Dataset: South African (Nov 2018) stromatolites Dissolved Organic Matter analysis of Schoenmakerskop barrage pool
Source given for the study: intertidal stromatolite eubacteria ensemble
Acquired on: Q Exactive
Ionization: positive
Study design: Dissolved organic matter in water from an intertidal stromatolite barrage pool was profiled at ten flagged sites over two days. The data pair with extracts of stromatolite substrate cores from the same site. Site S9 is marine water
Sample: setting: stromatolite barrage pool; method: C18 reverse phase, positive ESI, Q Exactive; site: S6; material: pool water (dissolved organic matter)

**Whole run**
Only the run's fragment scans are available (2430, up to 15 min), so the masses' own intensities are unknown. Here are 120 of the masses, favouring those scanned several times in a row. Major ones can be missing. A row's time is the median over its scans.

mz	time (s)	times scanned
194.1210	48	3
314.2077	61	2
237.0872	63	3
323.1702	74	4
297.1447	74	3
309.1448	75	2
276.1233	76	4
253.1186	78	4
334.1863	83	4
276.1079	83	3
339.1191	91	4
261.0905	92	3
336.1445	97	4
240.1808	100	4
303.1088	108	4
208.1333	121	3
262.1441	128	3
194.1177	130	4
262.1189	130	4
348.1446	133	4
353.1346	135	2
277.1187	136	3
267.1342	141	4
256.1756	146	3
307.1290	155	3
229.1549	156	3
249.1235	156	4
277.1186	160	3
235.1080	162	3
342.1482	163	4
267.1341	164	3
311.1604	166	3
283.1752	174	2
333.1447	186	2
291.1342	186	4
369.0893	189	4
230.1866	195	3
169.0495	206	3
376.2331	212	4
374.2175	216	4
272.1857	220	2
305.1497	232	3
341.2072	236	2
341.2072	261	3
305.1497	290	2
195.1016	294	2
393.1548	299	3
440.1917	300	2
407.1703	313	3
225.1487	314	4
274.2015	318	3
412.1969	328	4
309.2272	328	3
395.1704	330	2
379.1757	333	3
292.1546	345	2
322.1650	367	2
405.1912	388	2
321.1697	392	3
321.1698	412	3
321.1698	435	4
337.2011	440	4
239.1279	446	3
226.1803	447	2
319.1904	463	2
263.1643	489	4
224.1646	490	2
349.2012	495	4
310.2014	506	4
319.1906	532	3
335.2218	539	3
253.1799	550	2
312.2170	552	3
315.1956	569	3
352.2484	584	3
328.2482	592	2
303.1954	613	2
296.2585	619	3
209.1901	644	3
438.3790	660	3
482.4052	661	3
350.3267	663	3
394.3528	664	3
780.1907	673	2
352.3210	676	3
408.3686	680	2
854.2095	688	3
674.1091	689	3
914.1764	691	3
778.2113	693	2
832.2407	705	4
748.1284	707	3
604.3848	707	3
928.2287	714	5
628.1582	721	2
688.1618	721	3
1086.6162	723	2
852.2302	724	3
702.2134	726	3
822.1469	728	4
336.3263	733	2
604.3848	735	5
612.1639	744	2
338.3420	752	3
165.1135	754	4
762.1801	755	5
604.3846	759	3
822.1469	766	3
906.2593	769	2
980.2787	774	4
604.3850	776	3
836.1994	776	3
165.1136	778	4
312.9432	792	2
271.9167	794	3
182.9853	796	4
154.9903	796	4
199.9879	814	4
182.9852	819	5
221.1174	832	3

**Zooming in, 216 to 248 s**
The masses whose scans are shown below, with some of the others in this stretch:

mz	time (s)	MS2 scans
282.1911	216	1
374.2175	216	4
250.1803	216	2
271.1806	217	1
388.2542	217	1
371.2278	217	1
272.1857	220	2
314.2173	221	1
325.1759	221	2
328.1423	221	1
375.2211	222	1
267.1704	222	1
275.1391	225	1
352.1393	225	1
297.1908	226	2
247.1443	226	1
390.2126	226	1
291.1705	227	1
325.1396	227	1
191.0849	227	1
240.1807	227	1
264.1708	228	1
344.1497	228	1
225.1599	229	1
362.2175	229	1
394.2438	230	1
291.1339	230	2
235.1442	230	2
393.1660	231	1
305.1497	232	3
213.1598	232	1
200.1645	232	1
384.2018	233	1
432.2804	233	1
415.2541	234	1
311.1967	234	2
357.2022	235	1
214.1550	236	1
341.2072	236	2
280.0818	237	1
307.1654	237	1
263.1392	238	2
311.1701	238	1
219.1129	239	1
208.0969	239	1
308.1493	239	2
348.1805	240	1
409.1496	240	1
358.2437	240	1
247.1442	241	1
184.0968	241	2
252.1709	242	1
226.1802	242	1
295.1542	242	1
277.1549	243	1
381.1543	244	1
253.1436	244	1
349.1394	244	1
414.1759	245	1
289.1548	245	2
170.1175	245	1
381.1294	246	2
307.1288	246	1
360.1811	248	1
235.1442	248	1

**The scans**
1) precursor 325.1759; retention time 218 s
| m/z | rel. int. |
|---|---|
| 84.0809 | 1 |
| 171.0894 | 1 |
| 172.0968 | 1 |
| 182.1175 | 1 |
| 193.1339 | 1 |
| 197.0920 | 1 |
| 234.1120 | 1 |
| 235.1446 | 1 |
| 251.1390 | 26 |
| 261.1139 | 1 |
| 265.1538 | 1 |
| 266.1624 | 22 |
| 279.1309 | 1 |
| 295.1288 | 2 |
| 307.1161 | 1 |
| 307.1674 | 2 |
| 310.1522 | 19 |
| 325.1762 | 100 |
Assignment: Tentative composition C16H25N2O5+.
Annotated peaks:
193.1339 C11H17N2O+ (loss of C5H8O4)
197.0920 C9H13N2O3+ (loss of C7H12O2)
235.1446 C13H19N2O2+ (loss of C3H6O3)
251.1390 C13H19N2O3+ (loss of C3H6O2)
266.1624 C14H22N2O3+•
295.1288 C14H19N2O5+ (loss of C2H6)
310.1522 C15H22N2O5+•
325.1762 C16H25N2O5+ (precursor)

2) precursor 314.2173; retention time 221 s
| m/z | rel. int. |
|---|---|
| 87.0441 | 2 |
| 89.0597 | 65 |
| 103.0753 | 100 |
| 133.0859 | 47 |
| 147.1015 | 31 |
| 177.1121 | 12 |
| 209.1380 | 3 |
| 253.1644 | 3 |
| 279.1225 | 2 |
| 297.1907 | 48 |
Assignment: Likely hexaethylene glycol monomethyl ether, COCCOCCOCCOCCOCCOCCO (C13H28O7, [M+NH4]+).
Candidates for C13H28O7 [M+NH4]+, with the chance of each:
hexaethylene glycol monomethyl ether, COCCOCCOCCOCCOCCOCCO 0.80
other 0.20
Annotated peaks:
89.0597 C4H9O2+
103.0753 C5H11O2+ (*CCOCCOC)
133.0859 C6H13O3+
147.1015 C7H15O3+ (*CCOCCOCCOC)
297.1907 C13H29O7+ (loss of NH3)

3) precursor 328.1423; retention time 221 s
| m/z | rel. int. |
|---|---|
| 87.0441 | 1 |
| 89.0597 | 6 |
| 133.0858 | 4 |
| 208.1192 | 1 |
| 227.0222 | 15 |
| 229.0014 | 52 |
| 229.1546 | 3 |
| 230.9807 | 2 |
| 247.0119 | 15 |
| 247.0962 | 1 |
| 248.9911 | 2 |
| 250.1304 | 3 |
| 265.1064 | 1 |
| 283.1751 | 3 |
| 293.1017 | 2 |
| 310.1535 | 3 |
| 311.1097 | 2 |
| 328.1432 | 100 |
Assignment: Low-mass fragments fit 133.0858 C6H13O3+, 89.0597 C4H9O2+. Formula: undetermined. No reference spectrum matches.

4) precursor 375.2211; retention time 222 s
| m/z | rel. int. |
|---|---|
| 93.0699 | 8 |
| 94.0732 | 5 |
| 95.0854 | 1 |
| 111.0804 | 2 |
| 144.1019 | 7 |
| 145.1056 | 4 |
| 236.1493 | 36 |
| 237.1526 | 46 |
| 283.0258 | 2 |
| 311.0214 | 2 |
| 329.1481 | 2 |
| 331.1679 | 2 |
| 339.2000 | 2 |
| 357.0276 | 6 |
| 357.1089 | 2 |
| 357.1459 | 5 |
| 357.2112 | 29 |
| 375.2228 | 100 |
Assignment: Tentative composition C18H32NO7+. The selected precursor is its M+1 isotope peak.

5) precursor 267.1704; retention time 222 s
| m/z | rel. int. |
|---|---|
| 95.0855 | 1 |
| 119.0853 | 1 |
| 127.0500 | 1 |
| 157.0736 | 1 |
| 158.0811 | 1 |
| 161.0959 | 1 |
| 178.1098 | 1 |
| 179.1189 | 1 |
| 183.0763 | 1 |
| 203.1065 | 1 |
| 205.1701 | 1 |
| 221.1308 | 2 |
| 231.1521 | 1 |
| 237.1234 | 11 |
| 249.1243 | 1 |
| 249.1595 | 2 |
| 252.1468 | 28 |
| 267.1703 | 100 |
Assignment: Tentative composition C14H23N2O3+.
Annotated peaks:
127.0500 C5H7N2O2+ (loss of C9H16O)
205.1701 C13H21N2+ (loss of CH2O3)
237.1234 C12H17N2O3+ (loss of C2H6)
249.1595 C14H21N2O2+ (loss of H2O)
252.1468 C13H20N2O3+•
267.1703 C14H23N2O3+ (precursor)

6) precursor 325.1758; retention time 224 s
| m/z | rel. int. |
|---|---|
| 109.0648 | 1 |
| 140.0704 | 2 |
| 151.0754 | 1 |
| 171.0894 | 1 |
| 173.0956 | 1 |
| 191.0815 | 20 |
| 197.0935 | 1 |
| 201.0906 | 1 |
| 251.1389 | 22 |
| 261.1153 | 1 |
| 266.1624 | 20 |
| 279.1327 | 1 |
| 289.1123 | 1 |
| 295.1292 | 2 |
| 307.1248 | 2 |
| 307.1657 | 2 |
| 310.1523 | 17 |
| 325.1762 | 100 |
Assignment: Likely formula C16H24N2O5 ([M+H]+, ion C16H25N2O5+).
Annotated peaks:
109.0648 C7H9O+
140.0704 C7H10NO2+ (loss of C9H15NO3)
151.0754 C9H11O2+ (loss of C7H14N2O3)
173.0956 C12H13O+ (loss of C4H12N2O4)
191.0815 C10H11N2O2+ (loss of C6H14O3)
201.0906 C13H13O2+
251.1389 C13H19N2O3+ (loss of C3H6O2)
266.1624 C14H22N2O3+•
295.1292 C14H19N2O5+ (loss of C2H6)
307.1657 C16H23N2O4+ (loss of H2O)
310.1523 C15H22N2O5+•
325.1762 C16H25N2O5+ (precursor)

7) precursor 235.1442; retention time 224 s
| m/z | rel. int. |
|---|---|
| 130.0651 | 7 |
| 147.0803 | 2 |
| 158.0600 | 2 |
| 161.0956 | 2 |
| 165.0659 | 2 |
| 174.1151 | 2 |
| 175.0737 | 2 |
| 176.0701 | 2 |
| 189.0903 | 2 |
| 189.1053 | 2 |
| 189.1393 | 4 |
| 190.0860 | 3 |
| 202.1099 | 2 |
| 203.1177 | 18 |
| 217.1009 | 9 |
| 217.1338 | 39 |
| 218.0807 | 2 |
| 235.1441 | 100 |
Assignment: Composition C13H19N2O2+; not identified further.
Annotated peaks:
130.0651 C9H8N+ (loss of C4H11NO2)
147.0803 C10H11O+ (loss of C3H8N2O)
158.0600 C10H8NO+
161.0956 C11H13O+ (loss of C2H6N2O)
165.0659 C8H9N2O2+ (loss of C5H10)
176.0701 C10H10NO2+ (loss of C3H9N)
189.0903 C12H13O2+ (loss of CH6N2)
189.1393 C12H17N2+ (loss of CH2O2)
190.0860 C11H12NO2+ (loss of C2H7N)
203.1177 C12H15N2O+ (loss of CH4O)
217.1338 C13H17N2O+ (loss of H2O)
235.1441 C13H19N2O2+ (precursor)

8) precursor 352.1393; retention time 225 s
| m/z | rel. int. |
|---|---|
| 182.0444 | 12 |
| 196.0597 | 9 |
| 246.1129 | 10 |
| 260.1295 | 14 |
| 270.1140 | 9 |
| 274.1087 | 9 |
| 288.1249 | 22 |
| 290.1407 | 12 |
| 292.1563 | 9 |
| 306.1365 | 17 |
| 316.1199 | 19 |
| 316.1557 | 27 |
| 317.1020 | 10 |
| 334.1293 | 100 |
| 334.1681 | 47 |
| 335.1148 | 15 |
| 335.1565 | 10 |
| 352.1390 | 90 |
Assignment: Losses from the precursor: H2O to 334.1293. Formula: undetermined. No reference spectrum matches.

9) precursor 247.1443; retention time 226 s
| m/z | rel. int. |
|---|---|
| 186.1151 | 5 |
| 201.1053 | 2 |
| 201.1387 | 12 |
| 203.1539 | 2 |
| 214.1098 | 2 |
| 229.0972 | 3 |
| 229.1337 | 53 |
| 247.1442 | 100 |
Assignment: Composition C14H19N2O2+; not identified further.
Annotated peaks:
201.1387 C13H17N2+ (loss of CH2O2)
229.1337 C14H17N2O+ (loss of H2O)
247.1442 C14H19N2O2+ (precursor)

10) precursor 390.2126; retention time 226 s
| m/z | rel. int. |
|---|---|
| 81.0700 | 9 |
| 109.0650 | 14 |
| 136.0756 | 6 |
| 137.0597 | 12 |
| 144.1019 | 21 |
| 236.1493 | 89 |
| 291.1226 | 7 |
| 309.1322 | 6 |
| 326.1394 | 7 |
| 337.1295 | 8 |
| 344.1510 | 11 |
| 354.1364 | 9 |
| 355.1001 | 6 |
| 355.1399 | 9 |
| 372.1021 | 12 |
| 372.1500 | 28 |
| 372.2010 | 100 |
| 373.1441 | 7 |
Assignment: Losses from the precursor: H2O to 372.2010. Tentative formulas, best first: C18H32NO8+ 0.93. The first would be C18H31NO8 as [M+H]+. Under C18H32NO8+: fragment formulas: 372.2010 C18H30NO7+, 309.1322 C16H21O6+, 291.1226 C16H19O5+, 236.1493 C10H22NO5+, 144.1019 C7H14NO2+, 137.0597 C8H9O2+, 136.0756 C8H10NO+, 109.0650 C7H9O+, 81.0700 C6H9+. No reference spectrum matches.

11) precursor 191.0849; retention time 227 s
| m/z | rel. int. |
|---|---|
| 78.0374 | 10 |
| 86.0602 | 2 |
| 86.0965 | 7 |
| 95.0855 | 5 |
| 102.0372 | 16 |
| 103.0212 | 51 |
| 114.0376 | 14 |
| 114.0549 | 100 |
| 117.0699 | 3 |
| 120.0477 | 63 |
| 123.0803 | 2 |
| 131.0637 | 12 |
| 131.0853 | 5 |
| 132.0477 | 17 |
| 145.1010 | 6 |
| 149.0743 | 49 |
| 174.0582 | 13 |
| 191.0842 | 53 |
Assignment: Composition C7H15N2O2S+; not identified further. Likely class: Carboxylic acids and derivatives.
Annotated peaks:
78.0374 C2H8NS+ (loss of C5H7NO2)
86.0965 C5H12N+ (loss of C2H3NO2S)
95.0855 C7H11+ (loss of H4N2O2S)
102.0372 C4H8NS+ (loss of C3H7NO2)
103.0212 C4H7OS+ (loss of C3H8N2O)
114.0376 C5H8NS+ (loss of C2H7NO2)
114.0549 C5H8NO2+ (loss of C2H7NS)
120.0477 C4H10NOS+ (loss of C3H5NO)
131.0637 C5H11N2S+ (loss of C2H4O2)
132.0477 C5H10NOS+ (loss of C2H5NO)
149.0743 C5H13N2OS+ (loss of C2H2O)
174.0582 C7H12NO2S+ (loss of NH3)
191.0842 C7H15N2O2S+ (precursor)

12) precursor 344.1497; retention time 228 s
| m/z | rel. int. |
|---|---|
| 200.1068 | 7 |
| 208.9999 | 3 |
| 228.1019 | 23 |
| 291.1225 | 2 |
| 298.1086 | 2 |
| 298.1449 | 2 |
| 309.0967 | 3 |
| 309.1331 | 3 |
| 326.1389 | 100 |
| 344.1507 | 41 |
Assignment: Tentative composition C19H22NO5+.
Annotated peaks:
200.1068 C13H14NO+ (loss of C6H8O4)
228.1019 C14H14NO2+ (loss of C5H8O3)
326.1389 C19H20NO4+ (loss of H2O)
344.1507 C19H22NO5+ (precursor)

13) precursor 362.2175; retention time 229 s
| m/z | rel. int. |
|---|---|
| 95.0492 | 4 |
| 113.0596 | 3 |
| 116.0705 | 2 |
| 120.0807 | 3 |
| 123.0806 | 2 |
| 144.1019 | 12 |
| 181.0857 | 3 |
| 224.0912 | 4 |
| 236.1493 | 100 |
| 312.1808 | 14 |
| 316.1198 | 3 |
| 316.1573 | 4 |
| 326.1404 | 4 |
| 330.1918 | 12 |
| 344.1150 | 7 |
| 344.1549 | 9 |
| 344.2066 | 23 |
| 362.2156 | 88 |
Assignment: Tentative composition C17H32NO7+. The call may need more than this one scan.
Annotated peaks:
95.0492 C6H7O+
144.1019 C7H14NO2+
236.1493 C10H22NO5+ (loss of C7H10O2)
312.1808 C16H26NO5+
330.1918 C16H28NO6+ (loss of CH4O)
344.2066 C17H30NO6+ (loss of H2O)
362.2156 C17H32NO7+ (precursor)

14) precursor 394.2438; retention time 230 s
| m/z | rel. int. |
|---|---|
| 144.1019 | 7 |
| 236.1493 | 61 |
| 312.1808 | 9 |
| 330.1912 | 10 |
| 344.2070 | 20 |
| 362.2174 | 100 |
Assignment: Tentative composition C18H36NO8+.
Annotated peaks:
144.1019 C7H14NO2+
236.1493 C10H22NO5+ (loss of C8H14O3)
312.1808 C16H26NO5+
330.1912 C16H28NO6+
344.2070 C17H30NO6+
362.2174 C17H32NO7+ (loss of CH4O)

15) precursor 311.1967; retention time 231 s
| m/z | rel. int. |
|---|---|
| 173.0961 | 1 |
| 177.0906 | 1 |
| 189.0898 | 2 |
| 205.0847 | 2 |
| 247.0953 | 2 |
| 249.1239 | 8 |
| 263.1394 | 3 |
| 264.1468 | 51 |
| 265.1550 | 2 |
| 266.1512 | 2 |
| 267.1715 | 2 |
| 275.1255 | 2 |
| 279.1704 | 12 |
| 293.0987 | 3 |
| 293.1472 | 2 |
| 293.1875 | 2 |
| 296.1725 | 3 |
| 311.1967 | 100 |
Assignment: Likely formula C16H26N2O4 ([M+H]+, ion C16H27N2O4+). This scan alone may not settle the call.
Annotated peaks:
249.1239 C13H17N2O3+
263.1394 C14H19N2O3+
264.1468 C14H20N2O3+•
279.1704 C15H23N2O3+ (loss of CH4O)
311.1967 C16H27N2O4+ (precursor)

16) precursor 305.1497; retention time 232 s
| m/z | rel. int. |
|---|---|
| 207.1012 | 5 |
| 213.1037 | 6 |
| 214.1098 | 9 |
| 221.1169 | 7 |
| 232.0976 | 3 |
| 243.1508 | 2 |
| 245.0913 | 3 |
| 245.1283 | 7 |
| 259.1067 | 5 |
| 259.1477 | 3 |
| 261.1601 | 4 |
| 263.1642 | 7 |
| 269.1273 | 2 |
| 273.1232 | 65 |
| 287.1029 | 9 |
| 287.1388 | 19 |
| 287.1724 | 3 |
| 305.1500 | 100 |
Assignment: Composition C16H21N2O4+; not identified further.
Annotated peaks:
207.1012 C12H15O3+ (loss of C4H6N2O)
214.1098 C13H14N2O+•
221.1169 C13H17O3+ (loss of C3H4N2O)
232.0976 C13H14NO3+ (loss of C3H7NO)
245.0913 C13H13N2O3+ (loss of C3H8O)
245.1283 C14H17N2O2+ (loss of C2H4O2)
259.1067 C14H15N2O3+ (loss of C2H6O)
261.1601 C15H21N2O2+ (loss of CO2)
273.1232 C15H17N2O3+ (loss of CH4O)
287.1388 C16H19N2O3+ (loss of H2O)
305.1500 C16H21N2O4+ (precursor)

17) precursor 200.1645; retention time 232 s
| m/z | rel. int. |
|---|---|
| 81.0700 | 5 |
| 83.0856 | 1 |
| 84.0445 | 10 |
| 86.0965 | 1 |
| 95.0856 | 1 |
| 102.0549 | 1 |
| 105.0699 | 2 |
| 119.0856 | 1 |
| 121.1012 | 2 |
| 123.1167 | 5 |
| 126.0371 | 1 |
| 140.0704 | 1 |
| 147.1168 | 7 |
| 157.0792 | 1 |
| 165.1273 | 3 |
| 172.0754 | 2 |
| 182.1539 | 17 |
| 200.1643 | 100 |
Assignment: Composition C11H22NO2+; not identified further.
Annotated peaks:
81.0700 C6H9+ (loss of C5H13NO2)
83.0856 C6H11+ (loss of C5H11NO2)
84.0445 C4H6NO+ (loss of C7H16O)
86.0965 C5H12N+ (loss of C6H10O2)
95.0856 C7H11+ (loss of C4H11NO2)
102.0549 C4H8NO2+ (loss of C7H14)
105.0699 C8H9+
119.0856 C9H11+
123.1167 C9H15+ (loss of C2H7NO2)
147.1168 C11H15+ (loss of 2 H2O + NH3)
165.1273 C11H17O+ (loss of H2O + NH3)
182.1539 C11H20NO+ (loss of H2O)
200.1643 C11H22NO2+ (precursor)

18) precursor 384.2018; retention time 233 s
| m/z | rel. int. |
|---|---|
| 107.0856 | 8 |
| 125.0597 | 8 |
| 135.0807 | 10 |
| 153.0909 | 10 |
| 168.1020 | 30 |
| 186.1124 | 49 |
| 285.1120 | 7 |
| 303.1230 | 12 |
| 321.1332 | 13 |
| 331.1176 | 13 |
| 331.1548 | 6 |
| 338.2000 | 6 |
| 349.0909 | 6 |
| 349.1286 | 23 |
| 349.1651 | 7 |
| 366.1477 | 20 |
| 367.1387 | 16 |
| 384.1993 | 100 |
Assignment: Likely formula C19H29NO7 ([M+H]+, ion C19H30NO7+).
Annotated peaks:
107.0856 C8H11+
125.0597 C7H9O2+
135.0807 C9H11O+
153.0909 C9H13O2+
168.1020 C9H14NO2+
186.1124 C9H16NO3+ (loss of C10H14O4)
285.1120 C17H17O4+
303.1230 C17H19O5+
321.1332 C17H21O6+
331.1548 C19H23O5+ (loss of 2 H2O + NH3)
349.1651 C19H25O6+ (loss of H2O + NH3)
384.1993 C19H30NO7+ (precursor)

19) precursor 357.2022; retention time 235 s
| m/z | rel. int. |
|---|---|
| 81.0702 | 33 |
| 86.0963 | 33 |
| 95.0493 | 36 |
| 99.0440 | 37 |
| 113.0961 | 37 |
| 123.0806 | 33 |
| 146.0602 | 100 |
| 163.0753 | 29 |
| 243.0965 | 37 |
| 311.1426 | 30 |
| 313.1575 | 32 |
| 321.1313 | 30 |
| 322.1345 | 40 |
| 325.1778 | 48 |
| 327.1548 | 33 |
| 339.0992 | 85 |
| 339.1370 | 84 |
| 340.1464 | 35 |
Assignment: Low-mass fragments fit 113.0961 C7H13O+, 99.0440 C5H7O2+, 95.0493 C6H7O+, 86.0963 C5H12N+, 81.0702 C6H9+. Possible markers: 86.0963 (leucine or isoleucine immonium). Formula: undetermined. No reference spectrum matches.

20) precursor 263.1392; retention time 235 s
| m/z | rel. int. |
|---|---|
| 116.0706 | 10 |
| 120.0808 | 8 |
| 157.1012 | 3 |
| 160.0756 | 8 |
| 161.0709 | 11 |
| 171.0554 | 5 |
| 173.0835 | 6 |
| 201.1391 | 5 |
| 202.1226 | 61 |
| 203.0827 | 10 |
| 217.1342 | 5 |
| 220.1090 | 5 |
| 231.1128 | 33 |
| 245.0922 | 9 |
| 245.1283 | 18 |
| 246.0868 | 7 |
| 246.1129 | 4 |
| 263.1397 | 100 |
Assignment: Likely formula C14H18N2O3 ([M+H]+, ion C14H19N2O3+).
Annotated peaks:
116.0706 C5H10NO2+ (loss of C9H9NO)
120.0808 C8H10N+ (loss of C6H9NO3)
157.1012 C12H13+ (loss of C2H6N2O3)
160.0756 C10H10NO+ (loss of C4H9NO2)
161.0709 C9H9N2O+ (loss of C5H10O2)
201.1391 C13H17N2+ (loss of CH2O3)
202.1226 C13H16NO+ (loss of CH3NO2)
217.1342 C13H17N2O+ (loss of CH2O2)
231.1128 C13H15N2O2+ (loss of CH4O)
245.1283 C14H17N2O2+ (loss of H2O)
246.1129 C14H16NO3+ (loss of NH3)
263.1397 C14H19N2O3+ (precursor)

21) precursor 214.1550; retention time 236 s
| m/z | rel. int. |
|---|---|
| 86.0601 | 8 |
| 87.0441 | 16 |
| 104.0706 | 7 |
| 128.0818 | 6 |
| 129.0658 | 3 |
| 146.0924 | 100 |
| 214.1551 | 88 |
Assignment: Likely formula C10H19N3O2 ([M+H]+, ion C10H20N3O2+).
Candidates for C10H19N3O2 [M+H]+, with the chance of each:
CC(C)=CCNC(N)=NCCCC(=O)O 0.21
N-(3-carboxypropyl)-N-(3-methyl-2-butenyl) guanidine, CC(C)=CCN(CCCC(=O)O)C(=N)N 0.10
CC(C)=CCOC(=O)CCCN=C(N)N (in silico) 0.06
other 0.63
Annotated peaks:
86.0601 C4H8NO+ (loss of C6H12N2O)
87.0441 C4H7O2+ (loss of C6H13N3)
104.0706 C4H10NO2+ (loss of C6H10N2)
128.0818 C5H10N3O+ (loss of C5H10O)
146.0924 C5H12N3O2+ (loss of C5H8)
214.1551 C10H20N3O2+ (precursor)

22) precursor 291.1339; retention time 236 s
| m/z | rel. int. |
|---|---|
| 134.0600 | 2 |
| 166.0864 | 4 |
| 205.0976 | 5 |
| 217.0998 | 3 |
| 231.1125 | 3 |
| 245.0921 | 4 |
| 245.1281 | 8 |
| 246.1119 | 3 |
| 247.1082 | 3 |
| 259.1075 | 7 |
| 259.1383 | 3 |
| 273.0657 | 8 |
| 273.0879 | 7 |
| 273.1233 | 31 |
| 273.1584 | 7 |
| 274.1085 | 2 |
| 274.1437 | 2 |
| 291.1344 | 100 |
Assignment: Composition C15H19N2O4+; not identified further.
Annotated peaks:
134.0600 C8H8NO+ (loss of C7H11NO3)
166.0864 C9H12NO2+ (loss of C6H7NO2)
205.0976 C11H13N2O2+ (loss of C4H6O2)
231.1125 C13H15N2O2+ (loss of C2H4O2)
245.0921 C13H13N2O3+ (loss of C2H6O)
245.1281 C14H17N2O2+ (loss of CH2O2)
246.1119 C14H16NO3+ (loss of CH3NO)
247.1082 C13H15N2O3+ (loss of C2H4O)
259.1075 C14H15N2O3+ (loss of CH4O)
273.1233 C15H17N2O3+ (loss of H2O)
291.1344 C15H19N2O4+ (precursor)

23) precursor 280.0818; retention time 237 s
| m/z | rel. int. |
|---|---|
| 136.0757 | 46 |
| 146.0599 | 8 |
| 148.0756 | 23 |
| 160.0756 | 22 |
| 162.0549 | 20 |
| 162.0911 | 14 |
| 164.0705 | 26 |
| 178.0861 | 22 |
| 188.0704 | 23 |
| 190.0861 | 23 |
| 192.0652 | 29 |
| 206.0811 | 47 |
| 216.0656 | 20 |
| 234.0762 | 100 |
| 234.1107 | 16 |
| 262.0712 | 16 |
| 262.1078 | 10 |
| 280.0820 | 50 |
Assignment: Composition C13H14NO6+; not identified further.
Annotated peaks:
136.0757 C8H10NO+ (loss of C5H4O5)
146.0599 C9H8NO+ (loss of C4H6O5)
148.0756 C9H10NO+ (loss of C4H4O5)
160.0756 C10H10NO+ (loss of C3H4O5)
162.0549 C9H8NO2+ (loss of C4H6O4)
162.0911 C10H12NO+ (loss of C3H2O5)
164.0705 C9H10NO2+ (loss of C4H4O4)
178.0861 C10H12NO2+ (loss of C3H2O4)
188.0704 C11H10NO2+ (loss of C2H4O4)
190.0861 C11H12NO2+ (loss of C2H2O4)
192.0652 C10H10NO3+ (loss of C3H4O3)
206.0811 C11H12NO3+ (loss of C2H2O3)
216.0656 C12H10NO3+ (loss of CH2O2 + H2O)
234.0762 C12H12NO4+ (loss of CH2O2)
262.0712 C13H12NO5+ (loss of H2O)
280.0820 C13H14NO6+ (precursor)

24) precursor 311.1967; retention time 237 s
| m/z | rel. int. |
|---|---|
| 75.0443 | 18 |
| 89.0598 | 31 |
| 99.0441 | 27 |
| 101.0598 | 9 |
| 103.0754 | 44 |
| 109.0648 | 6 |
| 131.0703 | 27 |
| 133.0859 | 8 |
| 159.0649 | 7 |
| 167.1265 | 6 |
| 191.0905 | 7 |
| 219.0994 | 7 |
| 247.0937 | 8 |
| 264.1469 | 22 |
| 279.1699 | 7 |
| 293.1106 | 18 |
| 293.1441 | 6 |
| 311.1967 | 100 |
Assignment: Likely formula C16H26N2O4 ([M+H]+, ion C16H27N2O4+).
Annotated peaks:
75.0443 C3H7O2+
99.0441 C5H7O2+
101.0598 C5H9O2+
103.0754 C5H11O2+
109.0648 C7H9O+
131.0703 C6H11O3+ (loss of C10H16N2O)
159.0649 C7H11O4+ (loss of C9H16N2)
264.1469 C14H20N2O3+•
279.1699 C15H23N2O3+ (loss of CH4O)
311.1967 C16H27N2O4+ (precursor)

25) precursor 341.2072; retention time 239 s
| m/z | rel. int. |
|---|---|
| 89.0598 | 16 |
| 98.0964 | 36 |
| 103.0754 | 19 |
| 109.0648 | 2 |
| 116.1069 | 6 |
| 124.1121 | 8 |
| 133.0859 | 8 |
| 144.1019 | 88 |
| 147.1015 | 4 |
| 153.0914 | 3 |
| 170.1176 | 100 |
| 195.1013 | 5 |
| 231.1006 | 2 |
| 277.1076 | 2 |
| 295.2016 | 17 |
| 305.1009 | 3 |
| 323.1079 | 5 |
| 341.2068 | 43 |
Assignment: Perindoprilat, CCCC(NC(C)C(=O)N1C(C(=O)O)CC2CCCCC21)C(=O)O or a close isomer (C17H28N2O5, [M+H]+).
Annotated peaks:
98.0964 C6H12N+
103.0754 C5H11O2+
116.1069 C6H14NO+
124.1121 C8H14N+
144.1019 C7H14NO2+ (loss of C10H15NO3)
170.1176 C9H16NO2+ (loss of C8H13NO3)
195.1013 C11H15O3+ (loss of C6H14N2O2)
295.2016 C16H27N2O3+ (loss of CH2O2)
341.2068 C17H29N2O5+ (precursor)

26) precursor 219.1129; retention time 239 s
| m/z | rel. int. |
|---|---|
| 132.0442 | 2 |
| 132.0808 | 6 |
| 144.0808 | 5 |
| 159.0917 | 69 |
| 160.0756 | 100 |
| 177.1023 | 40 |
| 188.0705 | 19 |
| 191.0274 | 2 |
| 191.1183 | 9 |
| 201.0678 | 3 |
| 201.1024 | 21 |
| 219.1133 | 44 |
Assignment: Likely formula C12H14N2O2 ([M+H]+, ion C12H15N2O2+). Likely class: Indoles and derivatives.
Candidates for C12H14N2O2 [M+H]+, with the chance of each:
N-Acetylserotonin, CC(=O)NCCc1c[nH]c2ccc(O)cc12 0.11
3a-acetoxyl-1,2,3,3a,8,8a-hexahydropyrrolo-[2,3-b]indol, CC(=O)OC12CCNC1Nc1ccccc12 0.03
other 0.86
Annotated peaks:
132.0808 C9H10N+ (loss of C3H5NO2)
144.0808 C10H10N+ (loss of C2H5NO2)
159.0917 C10H11N2+ (loss of C2H4O2)
160.0756 C10H10NO+ (loss of C2H5NO)
177.1023 C10H13N2O+ (loss of C2H2O)
188.0705 C11H10NO2+ (loss of CH5N)
191.1183 C11H15N2O+ (loss of CO)
201.1024 C12H13N2O+ (loss of H2O)
219.1133 C12H15N2O2+ (precursor)

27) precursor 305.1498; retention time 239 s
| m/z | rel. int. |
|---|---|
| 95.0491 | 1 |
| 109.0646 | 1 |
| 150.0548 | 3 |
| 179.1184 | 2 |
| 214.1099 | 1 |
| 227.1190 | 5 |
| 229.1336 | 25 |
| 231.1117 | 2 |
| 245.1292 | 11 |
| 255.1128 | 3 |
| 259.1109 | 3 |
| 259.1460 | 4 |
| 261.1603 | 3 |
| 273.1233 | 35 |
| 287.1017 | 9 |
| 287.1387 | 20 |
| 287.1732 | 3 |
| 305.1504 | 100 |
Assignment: Composition C16H21N2O4+; not identified further.
Annotated peaks:
109.0646 C7H9O+ (loss of C9H12N2O3)
150.0548 C8H8NO2+ (loss of C8H13NO2)
179.1184 C10H15N2O+ (loss of C6H6O3)
229.1336 C14H17N2O+ (loss of C2H4O3)
245.1292 C14H17N2O2+ (loss of C2H4O2)
255.1128 C15H15N2O2+
261.1603 C15H21N2O2+ (loss of CO2)
273.1233 C15H17N2O3+ (loss of CH4O)
287.1387 C16H19N2O3+ (loss of H2O)
305.1504 C16H21N2O4+ (precursor)

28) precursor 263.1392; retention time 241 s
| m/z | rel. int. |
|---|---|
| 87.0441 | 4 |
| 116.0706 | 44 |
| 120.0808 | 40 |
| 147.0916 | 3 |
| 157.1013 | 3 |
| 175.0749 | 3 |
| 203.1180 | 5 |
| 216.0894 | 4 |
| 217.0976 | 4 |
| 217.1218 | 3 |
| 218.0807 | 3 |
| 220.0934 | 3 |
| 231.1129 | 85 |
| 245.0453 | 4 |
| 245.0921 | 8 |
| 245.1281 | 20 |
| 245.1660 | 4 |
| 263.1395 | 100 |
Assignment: Composition C14H19N2O3+; not identified further.
Annotated peaks:
87.0441 C4H7O2+ (loss of C10H12N2O)
116.0706 C5H10NO2+ (loss of C9H9NO)
120.0808 C8H10N+ (loss of C6H9NO3)
203.1180 C12H15N2O+ (loss of C2H4O2)
217.0976 C12H13N2O2+ (loss of C2H6O)
231.1129 C13H15N2O2+ (loss of CH4O)
245.1281 C14H17N2O2+ (loss of H2O)
263.1395 C14H19N2O3+ (precursor)

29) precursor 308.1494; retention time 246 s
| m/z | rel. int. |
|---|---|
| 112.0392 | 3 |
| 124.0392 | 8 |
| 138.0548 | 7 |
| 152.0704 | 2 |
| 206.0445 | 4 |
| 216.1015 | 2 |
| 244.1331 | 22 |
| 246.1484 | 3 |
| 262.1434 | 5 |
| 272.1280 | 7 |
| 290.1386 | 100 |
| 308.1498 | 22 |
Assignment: Likely formula C16H21NO5 ([M+H]+, ion C16H22NO5+).
Annotated peaks:
124.0392 C6H6NO2+ (loss of C10H16O3)
138.0548 C7H8NO2+ (loss of C9H14O3)
206.0445 C10H8NO4+ (loss of C6H14O)
244.1331 C15H18NO2+ (loss of CH2O2 + H2O)
262.1434 C15H20NO3+ (loss of CH2O2)
272.1280 C16H18NO3+ (loss of 2 H2O)
290.1386 C16H20NO4+ (loss of H2O)
308.1498 C16H22NO5+ (precursor)

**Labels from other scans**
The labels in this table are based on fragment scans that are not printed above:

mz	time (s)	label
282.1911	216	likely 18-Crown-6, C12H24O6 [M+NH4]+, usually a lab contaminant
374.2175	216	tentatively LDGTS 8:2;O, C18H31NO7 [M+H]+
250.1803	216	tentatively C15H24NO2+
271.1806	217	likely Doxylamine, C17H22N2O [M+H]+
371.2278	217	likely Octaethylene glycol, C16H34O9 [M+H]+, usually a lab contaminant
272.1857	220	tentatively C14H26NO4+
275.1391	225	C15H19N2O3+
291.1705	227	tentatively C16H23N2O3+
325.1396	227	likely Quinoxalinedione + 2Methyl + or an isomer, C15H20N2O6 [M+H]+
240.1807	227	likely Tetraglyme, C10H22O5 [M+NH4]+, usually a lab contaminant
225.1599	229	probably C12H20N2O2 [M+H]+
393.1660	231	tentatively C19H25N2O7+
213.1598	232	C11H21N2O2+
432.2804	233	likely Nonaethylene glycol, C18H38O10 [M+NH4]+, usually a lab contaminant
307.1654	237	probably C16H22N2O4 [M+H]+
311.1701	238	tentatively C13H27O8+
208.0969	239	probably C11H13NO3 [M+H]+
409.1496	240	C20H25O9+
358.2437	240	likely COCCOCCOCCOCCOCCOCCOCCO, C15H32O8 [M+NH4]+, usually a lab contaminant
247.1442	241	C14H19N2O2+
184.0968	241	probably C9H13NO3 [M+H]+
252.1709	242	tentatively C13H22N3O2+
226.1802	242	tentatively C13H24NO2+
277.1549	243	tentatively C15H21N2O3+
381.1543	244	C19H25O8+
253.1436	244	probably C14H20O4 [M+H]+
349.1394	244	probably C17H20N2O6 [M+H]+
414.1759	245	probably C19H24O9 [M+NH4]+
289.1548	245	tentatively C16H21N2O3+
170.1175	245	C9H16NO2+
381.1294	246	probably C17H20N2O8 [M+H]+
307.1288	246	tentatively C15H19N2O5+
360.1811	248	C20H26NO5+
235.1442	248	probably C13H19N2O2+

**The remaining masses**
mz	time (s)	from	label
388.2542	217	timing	probably [M+NH4]+ of the molecule that gives 371.2278 (likely Octaethylene glycol), usually a lab contaminant
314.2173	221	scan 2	likely hexaethylene glycol monomethyl ether, C13H28O7 [M+NH4]+, usually a lab contaminant
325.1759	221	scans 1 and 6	probably C16H24N2O5 [M+H]+
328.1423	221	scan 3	not assigned
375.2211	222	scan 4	perhaps an isotope peak of C18H32NO7+
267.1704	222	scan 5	tentatively C14H23N2O3+
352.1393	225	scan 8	not assigned
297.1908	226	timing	probably [M+H]+ of the molecule that gives 314.2173 (likely hexaethylene glycol monomethyl ether), usually a lab contaminant
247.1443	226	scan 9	C14H19N2O2+
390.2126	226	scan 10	not assigned
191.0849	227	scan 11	C7H15N2O2S+
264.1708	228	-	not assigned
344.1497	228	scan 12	tentatively C19H22NO5+
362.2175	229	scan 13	tentatively C17H32NO7+
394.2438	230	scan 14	tentatively C18H36NO8+
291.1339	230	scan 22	C15H19N2O4+
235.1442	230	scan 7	C13H19N2O2+
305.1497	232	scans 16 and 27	C16H21N2O4+
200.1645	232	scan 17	C11H22NO2+
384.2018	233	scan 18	probably C19H29NO7 [M+H]+
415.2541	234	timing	probably [M+H]+ of the molecule that gives 432.2804 (likely Nonaethylene glycol), usually a lab contaminant
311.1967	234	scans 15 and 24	probably C16H26N2O4 [M+H]+
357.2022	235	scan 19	not assigned
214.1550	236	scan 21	probably C10H19N3O2 [M+H]+
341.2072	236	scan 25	Perindoprilat or an isomer, C17H28N2O5 [M+H]+
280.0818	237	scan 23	C13H14NO6+
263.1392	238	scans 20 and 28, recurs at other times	probably C14H18N2O3 [M+H]+ (perhaps background, or a peak's tail)
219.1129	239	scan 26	probably C12H14N2O2 [M+H]+
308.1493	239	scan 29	probably C16H21NO5 [M+H]+
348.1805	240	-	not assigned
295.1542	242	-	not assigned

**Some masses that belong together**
- At 217 s, 2 masses probably come from one molecule, likely Octaethylene glycol (C16H34O9), usually a lab contaminant: 371.2278 [M+H]+ and 388.2542 [M+NH4]+.
- At 221 s, 2 masses probably come from one molecule, likely hexaethylene glycol monomethyl ether (C13H28O7), usually a lab contaminant: 314.2173 [M+NH4]+ and 297.1908 [M+H]+.
- At 233 s, 2 masses probably come from one molecule, likely Nonaethylene glycol (C18H38O10), usually a lab contaminant: 432.2804 [M+NH4]+ and 415.2541 [M+H]+.